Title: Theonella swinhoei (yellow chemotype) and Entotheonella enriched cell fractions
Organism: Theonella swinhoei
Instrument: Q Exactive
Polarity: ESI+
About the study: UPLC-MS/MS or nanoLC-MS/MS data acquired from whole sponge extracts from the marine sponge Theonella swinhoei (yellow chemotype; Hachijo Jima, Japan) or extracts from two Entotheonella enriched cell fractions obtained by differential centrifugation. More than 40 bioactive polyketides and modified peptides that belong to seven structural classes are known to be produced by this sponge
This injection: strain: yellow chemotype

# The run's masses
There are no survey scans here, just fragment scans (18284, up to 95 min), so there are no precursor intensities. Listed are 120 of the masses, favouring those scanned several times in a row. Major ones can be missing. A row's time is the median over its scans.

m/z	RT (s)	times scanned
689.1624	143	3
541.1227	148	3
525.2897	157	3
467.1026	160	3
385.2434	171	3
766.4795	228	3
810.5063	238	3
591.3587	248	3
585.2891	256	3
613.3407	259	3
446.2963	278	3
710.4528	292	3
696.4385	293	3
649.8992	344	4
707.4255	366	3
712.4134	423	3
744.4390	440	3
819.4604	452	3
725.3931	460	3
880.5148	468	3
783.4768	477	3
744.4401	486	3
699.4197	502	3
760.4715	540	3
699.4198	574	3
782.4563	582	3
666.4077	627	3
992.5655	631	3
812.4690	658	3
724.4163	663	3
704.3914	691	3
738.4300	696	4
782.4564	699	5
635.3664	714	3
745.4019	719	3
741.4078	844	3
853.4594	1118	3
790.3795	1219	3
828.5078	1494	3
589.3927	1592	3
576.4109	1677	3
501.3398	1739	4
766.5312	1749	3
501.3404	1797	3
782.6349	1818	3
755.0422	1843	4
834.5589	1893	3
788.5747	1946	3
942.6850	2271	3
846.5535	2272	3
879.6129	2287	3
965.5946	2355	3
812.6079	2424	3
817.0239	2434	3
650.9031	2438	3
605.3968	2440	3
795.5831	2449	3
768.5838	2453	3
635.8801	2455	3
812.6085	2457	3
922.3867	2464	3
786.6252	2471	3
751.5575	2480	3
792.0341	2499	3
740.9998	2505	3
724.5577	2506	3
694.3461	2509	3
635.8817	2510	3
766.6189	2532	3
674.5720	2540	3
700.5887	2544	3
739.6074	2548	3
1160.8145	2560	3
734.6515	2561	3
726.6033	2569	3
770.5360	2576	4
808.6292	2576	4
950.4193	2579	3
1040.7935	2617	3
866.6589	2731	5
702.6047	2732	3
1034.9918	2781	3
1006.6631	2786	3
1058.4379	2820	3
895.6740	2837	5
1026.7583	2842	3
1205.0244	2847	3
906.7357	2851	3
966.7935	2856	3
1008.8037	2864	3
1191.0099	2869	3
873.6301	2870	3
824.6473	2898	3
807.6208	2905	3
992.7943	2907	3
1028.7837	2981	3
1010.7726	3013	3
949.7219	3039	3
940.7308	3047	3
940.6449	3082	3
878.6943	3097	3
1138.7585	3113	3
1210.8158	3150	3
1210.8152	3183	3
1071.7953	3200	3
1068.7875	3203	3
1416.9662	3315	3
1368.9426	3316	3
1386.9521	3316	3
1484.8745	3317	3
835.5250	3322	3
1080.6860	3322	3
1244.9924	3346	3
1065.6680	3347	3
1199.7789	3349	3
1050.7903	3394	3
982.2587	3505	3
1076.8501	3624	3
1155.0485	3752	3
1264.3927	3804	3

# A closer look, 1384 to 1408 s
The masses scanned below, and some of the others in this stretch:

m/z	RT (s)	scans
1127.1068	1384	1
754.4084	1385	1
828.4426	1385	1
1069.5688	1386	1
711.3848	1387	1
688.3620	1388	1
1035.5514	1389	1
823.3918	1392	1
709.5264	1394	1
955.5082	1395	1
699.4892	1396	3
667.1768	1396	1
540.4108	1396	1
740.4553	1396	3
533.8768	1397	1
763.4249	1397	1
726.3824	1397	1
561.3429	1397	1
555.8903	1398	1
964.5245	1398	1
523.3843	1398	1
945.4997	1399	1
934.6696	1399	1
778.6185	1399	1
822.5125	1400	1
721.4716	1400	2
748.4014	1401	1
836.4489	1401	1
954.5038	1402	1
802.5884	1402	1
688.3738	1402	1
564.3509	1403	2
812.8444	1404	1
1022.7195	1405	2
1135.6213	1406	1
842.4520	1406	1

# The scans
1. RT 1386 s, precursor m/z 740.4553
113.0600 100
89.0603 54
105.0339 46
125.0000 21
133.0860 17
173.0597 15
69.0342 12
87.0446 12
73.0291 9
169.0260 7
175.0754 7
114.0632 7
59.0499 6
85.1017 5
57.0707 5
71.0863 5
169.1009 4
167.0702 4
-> Best ion formula, uncertain: C34H71KNO13+. Another ion of the same compound would help confirm this. (p = 0.70).
Peaks: 57.0707 = C4H9+; 59.0499 = C3H7O+; 69.0342 = C4H5O+; 71.0863 = C5H11+; 73.0291 = C3H5O2+; 85.1017 = C6H13+; 87.0446 = C4H7O2+; 89.0603 = C4H9O2+; 105.0339 = C7H5O+; 113.0600 = C6H9O2+; 125.0000 = C4H6KO2+; 169.0260 = C6H10KO3+; 175.0754 = C11H11O2+

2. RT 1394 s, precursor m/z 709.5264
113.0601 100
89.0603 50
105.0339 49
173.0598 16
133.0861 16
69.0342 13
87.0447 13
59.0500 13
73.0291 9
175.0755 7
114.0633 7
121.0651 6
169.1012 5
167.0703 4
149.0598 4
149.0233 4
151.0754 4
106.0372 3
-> Ranked ion formulas (unconfirmed): C41H73O9+, score 0.29. Low-mass fragments fit 89.0603 C4H9O2+, 87.0447 C4H7O2+, 73.0291 C3H5O2+, 59.0500 C3H7O+.

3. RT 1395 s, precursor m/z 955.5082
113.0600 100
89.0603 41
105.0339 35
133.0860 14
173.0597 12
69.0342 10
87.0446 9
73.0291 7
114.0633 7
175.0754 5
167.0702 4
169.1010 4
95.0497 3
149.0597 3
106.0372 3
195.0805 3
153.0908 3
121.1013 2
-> Low-mass fragments fit 89.0603 C4H9O2+, 87.0446 C4H7O2+, 73.0291 C3H5O2+.

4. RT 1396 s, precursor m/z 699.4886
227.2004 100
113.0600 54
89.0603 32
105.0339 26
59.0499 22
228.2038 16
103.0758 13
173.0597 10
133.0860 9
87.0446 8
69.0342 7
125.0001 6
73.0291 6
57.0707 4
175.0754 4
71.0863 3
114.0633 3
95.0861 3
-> [M+H]+ of C35H70O13; a weak lead is CCCCCCCCCCCC(=O)OCCOCCOCCOCCOCCOCCOCCOCCOCCOCCOCCOC or something close to it. (p = 0.65).
Peaks: 57.0707 = C4H9+; 59.0499 = C3H7O+; 69.0342 = C4H5O+; 73.0291 = C3H5O2+; 87.0446 = C4H7O2+; 89.0603 = C4H9O2+; 103.0758 = C5H11O2+; 105.0339 = C7H5O+; 113.0600 = C6H9O2+; 227.2004 = C14H27O2+

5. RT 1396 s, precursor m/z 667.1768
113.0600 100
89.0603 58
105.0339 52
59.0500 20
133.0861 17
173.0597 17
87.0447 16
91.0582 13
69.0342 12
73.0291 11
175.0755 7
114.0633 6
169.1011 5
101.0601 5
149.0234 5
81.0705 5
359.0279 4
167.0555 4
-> Low-mass fragments fit 89.0603 C4H9O2+, 87.0447 C4H7O2+, 73.0291 C3H5O2+, 59.0500 C3H7O+.

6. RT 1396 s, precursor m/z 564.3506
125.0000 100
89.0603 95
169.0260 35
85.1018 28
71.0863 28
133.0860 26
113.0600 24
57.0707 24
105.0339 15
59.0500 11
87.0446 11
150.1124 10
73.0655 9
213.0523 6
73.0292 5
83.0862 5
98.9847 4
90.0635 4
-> Ion C24H55NO11P+, likely [M+NH4]+ of C24H51O11P; structure open. (p = 0.84).
Peaks: 57.0707 = C4H9+; 59.0500 = C3H7O+; 71.0863 = C5H11+; 73.0292 = C3H5O2+; 73.0655 = C4H9O+; 83.0862 = C6H11+; 85.1018 = C6H13+; 87.0446 = C4H7O2+; 89.0603 = C4H9O2+; 98.9847 = H4O4P+; 105.0339 = C7H5O+; 113.0600 = C6H9O2+; 125.0000 = C2H6O4P+; 150.1124 = C6H16NO3+; 169.0260 = C4H10O5P+; 213.0523 = C6H14O6P+
Possible structures for C24H51O11P [M+NH4]+ (probability): CCCCCCCCCCOCCOCCOCCOCCOCCOCCOCCOP(=O)(O)O (in silico): 17%; none of these: 83%

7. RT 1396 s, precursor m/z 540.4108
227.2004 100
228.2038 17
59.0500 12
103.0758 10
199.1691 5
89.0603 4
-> Ion C27H58NO9+, likely [M+NH4]+ of C27H54O9; structure open. (p = 0.93). Likely class: Fatty Acyls.
Peaks: 59.0500 = C3H7O+; 89.0603 = C4H9O2+; 103.0758 = C5H11O2+; 199.1691 = C12H23O2+; 227.2004 = C14H27O2+
Possible structures for C27H54O9 [M+NH4]+ (probability): CCCCCCCCCCCC(=O)OCCOCCOCCOCCOCCOCCOCCOC: 54%; none of these: 46%

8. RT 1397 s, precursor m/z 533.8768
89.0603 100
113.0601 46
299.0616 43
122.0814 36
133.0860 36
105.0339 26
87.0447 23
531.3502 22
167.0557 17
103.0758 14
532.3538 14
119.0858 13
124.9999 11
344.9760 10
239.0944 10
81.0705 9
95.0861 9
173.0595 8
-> Low-mass fragments fit 122.0814 C4H12NO3+, 89.0603 C4H9O2+, 87.0447 C4H7O2+, 81.0705 C6H9+.

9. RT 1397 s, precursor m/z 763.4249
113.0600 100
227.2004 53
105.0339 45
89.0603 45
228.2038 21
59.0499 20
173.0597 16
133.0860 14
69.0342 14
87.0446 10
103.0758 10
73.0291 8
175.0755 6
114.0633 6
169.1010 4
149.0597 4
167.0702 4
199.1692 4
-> Low-mass fragments fit 89.0603 C4H9O2+, 87.0446 C4H7O2+, 73.0291 C3H5O2+, 59.0499 C3H7O+.

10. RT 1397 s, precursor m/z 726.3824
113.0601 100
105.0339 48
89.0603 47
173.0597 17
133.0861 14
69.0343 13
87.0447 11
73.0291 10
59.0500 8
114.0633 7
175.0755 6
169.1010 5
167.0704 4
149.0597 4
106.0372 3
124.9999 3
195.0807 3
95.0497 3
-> Low-mass fragments fit 89.0603 C4H9O2+, 87.0447 C4H7O2+, 73.0291 C3H5O2+, 59.0500 C3H7O+.

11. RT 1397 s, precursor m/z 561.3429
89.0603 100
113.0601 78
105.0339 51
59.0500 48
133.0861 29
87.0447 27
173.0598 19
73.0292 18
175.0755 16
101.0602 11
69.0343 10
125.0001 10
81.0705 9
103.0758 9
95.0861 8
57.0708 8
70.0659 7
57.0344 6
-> Low-mass fragments fit 89.0603 C4H9O2+, 87.0447 C4H7O2+, 81.0705 C6H9+, 73.0292 C3H5O2+, 70.0659 C4H8N+, 59.0500 C3H7O+, 57.0708 C4H9+, 57.0344 C3H5O+.

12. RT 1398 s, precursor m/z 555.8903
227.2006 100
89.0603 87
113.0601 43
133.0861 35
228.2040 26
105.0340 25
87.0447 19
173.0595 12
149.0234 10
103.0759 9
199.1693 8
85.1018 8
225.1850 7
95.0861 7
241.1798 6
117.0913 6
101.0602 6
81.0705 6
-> Low-mass fragments fit 89.0603 C4H9O2+, 87.0447 C4H7O2+, 85.1018 C6H13+, 81.0705 C6H9+.

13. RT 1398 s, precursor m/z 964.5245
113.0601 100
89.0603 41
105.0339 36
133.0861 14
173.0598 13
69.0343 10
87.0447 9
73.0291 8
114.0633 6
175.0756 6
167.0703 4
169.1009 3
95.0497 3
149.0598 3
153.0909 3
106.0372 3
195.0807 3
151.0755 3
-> Low-mass fragments fit 89.0603 C4H9O2+, 87.0447 C4H7O2+, 73.0291 C3H5O2+.

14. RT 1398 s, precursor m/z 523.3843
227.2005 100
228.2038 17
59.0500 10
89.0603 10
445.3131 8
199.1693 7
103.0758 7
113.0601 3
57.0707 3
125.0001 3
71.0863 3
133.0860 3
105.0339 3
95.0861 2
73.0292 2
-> [M+H]+ of C27H54O9; a weak lead is CCCCCCCCCCCC(=O)OCCOCCOCCOCCOCCOCCOCCOC or something close to it. (p = 0.51).
Peaks: 59.0500 = C3H7O+; 89.0603 = C4H9O2+; 103.0758 = C5H11O2+; 199.1693 = C12H23O2+; 227.2005 = C14H27O2+; 445.3131 = C24H45O7+
Possible structures for C27H54O9 [M+H]+ (probability): CCCCCCCCCCCC(=O)OCCOCCOCCOCCOCCOCCOCCOC: 39%; none of these: 61%

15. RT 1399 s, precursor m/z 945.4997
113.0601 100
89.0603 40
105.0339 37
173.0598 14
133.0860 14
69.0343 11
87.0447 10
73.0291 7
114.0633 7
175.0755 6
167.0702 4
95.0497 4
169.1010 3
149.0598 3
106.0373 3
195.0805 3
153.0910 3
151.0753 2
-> Low-mass fragments fit 89.0603 C4H9O2+, 87.0447 C4H7O2+, 73.0291 C3H5O2+.

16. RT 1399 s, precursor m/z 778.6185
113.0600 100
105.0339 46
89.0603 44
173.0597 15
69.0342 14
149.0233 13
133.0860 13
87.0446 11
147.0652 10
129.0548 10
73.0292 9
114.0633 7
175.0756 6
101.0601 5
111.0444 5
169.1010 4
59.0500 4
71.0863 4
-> Low-mass fragments fit 89.0603 C4H9O2+, 87.0446 C4H7O2+, 73.0292 C3H5O2+.

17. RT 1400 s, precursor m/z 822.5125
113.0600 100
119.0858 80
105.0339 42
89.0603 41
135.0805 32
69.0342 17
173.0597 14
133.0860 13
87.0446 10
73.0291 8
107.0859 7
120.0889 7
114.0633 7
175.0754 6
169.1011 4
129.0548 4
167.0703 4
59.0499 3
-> Low-mass fragments fit 89.0603 C4H9O2+, 87.0446 C4H7O2+, 73.0291 C3H5O2+.

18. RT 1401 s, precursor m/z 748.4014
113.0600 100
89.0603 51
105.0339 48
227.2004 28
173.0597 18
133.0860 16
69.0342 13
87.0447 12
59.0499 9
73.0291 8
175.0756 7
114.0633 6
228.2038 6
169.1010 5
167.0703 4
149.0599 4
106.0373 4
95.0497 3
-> Best ion formula, uncertain: C36H62NO15+. (p = 0.56).
Peaks: 59.0499 = C3H7O+; 69.0342 = C4H5O+; 73.0291 = C3H5O2+; 87.0447 = C4H7O2+; 89.0603 = C4H9O2+; 105.0339 = C7H5O+; 113.0600 = C6H9O2+; 169.1010 = C13H13+; 175.0756 = C11H11O2+; 227.2004 = C14H27O2+

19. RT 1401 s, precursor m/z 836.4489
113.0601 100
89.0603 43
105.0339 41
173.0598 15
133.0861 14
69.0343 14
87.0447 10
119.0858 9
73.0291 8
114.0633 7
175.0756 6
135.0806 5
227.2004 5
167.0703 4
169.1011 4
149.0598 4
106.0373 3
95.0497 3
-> Best ion formula, uncertain: C43H66NO15+. (p = 0.56).
Peaks: 69.0343 = C4H5O+; 73.0291 = C3H5O2+; 87.0447 = C4H7O2+; 89.0603 = C4H9O2+; 105.0339 = C7H5O+; 113.0601 = C6H9O2+; 119.0858 = C9H11+; 135.0806 = C9H11O+; 167.0703 = C9H11O3+; 175.0756 = C11H11O2+; 227.2004 = C14H27O2+

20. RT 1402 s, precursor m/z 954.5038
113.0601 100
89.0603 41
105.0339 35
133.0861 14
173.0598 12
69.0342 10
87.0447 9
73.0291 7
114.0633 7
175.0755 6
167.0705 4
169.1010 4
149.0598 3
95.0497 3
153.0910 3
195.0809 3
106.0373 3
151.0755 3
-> Low-mass fragments fit 89.0603 C4H9O2+, 87.0447 C4H7O2+, 73.0291 C3H5O2+.

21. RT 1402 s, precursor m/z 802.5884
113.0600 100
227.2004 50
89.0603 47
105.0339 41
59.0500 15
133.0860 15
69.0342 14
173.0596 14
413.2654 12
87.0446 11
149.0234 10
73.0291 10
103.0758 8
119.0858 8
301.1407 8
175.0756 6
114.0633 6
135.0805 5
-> Low-mass fragments fit 89.0603 C4H9O2+, 87.0446 C4H7O2+, 73.0291 C3H5O2+, 59.0500 C3H7O+.

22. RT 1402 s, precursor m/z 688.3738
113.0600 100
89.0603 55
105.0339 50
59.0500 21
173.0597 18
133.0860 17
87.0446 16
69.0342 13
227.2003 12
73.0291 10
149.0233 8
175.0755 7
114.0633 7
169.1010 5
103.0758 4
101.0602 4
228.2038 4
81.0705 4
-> Ranked ion formulas (unconfirmed): C30H58NO16+, score 0.37. Low-mass fragments fit 89.0603 C4H9O2+, 87.0446 C4H7O2+, 73.0291 C3H5O2+, 59.0500 C3H7O+.

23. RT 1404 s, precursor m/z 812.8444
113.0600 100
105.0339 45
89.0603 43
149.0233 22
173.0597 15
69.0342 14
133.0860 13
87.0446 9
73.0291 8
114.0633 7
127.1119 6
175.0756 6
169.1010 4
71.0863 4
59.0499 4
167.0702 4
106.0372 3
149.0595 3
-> Low-mass fragments fit 89.0603 C4H9O2+, 87.0446 C4H7O2+, 73.0291 C3H5O2+.

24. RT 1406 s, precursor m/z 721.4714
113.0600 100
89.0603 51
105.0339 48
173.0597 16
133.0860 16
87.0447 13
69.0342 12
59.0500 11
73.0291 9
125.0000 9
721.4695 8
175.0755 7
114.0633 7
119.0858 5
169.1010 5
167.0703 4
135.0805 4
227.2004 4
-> [M+Na]+ of C35H70O13; a weak lead is CCCCCCCCCCCC(=O)OCCOCCOCCOCCOCCOCCOCCOCCOCCOCCOCCOC or something close to it. Another ion of the same compound would help confirm this. (p = 0.58).
Peaks: 59.0500 = C3H7O+; 69.0342 = C4H5O+; 73.0291 = C3H5O2+; 87.0447 = C4H7O2+; 89.0603 = C4H9O2+; 105.0339 = C7H5O+; 113.0600 = C6H9O2+; 119.0858 = C9H11+; 721.4695 = C35H70NaO13+ (precursor)

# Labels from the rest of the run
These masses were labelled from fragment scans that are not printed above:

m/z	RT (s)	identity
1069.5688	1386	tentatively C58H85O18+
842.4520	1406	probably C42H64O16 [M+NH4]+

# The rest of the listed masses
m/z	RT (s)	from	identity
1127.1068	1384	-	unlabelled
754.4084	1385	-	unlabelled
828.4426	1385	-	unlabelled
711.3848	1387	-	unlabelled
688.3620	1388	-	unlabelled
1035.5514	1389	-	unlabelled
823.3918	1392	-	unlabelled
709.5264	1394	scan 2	unlabelled
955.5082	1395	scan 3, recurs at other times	unlabelled (perhaps background, or a peak's tail)
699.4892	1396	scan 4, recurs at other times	tentatively CCCCCCCCCCCC(=O)OCCOCCOCCOCCOCCOCCOCCOCCOCCOCCOCCOC or an isomer, C35H70O13 [M+H]+, usually a lab contaminant (perhaps background, or a peak's tail)
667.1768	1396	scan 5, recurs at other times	unlabelled (perhaps background, or a peak's tail)
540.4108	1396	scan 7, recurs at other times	probably C27H54O9 [M+NH4]+ (perhaps background, or a peak's tail)
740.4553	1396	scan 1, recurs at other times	tentatively C34H71KNO13+ (perhaps background, or a peak's tail)
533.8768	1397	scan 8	unlabelled
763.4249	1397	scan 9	unlabelled
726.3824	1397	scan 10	unlabelled
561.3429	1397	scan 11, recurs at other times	unlabelled (perhaps background, or a peak's tail)
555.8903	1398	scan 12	unlabelled
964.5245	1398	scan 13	unlabelled
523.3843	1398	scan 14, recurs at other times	tentatively CCCCCCCCCCCC(=O)OCCOCCOCCOCCOCCOCCOCCOC or an isomer, C27H54O9 [M+H]+, usually a lab contaminant (perhaps background, or a peak's tail)
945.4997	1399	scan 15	unlabelled
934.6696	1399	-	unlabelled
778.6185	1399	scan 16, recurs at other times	unlabelled (perhaps background, or a peak's tail)
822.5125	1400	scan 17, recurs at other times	unlabelled (perhaps background, or a peak's tail)
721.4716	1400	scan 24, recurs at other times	tentatively CCCCCCCCCCCC(=O)OCCOCCOCCOCCOCCOCCOCCOCCOCCOCCOCCOC or an isomer, C35H70O13 [M+Na]+, usually a lab contaminant (perhaps background, or a peak's tail)
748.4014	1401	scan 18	tentatively C36H62NO15+
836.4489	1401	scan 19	tentatively C43H66NO15+
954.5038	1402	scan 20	unlabelled
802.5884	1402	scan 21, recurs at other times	unlabelled (perhaps background, or a peak's tail)
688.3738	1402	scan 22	unlabelled
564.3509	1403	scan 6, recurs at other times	probably C24H51O11P [M+NH4]+ (perhaps background, or a peak's tail)
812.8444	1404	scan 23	unlabelled
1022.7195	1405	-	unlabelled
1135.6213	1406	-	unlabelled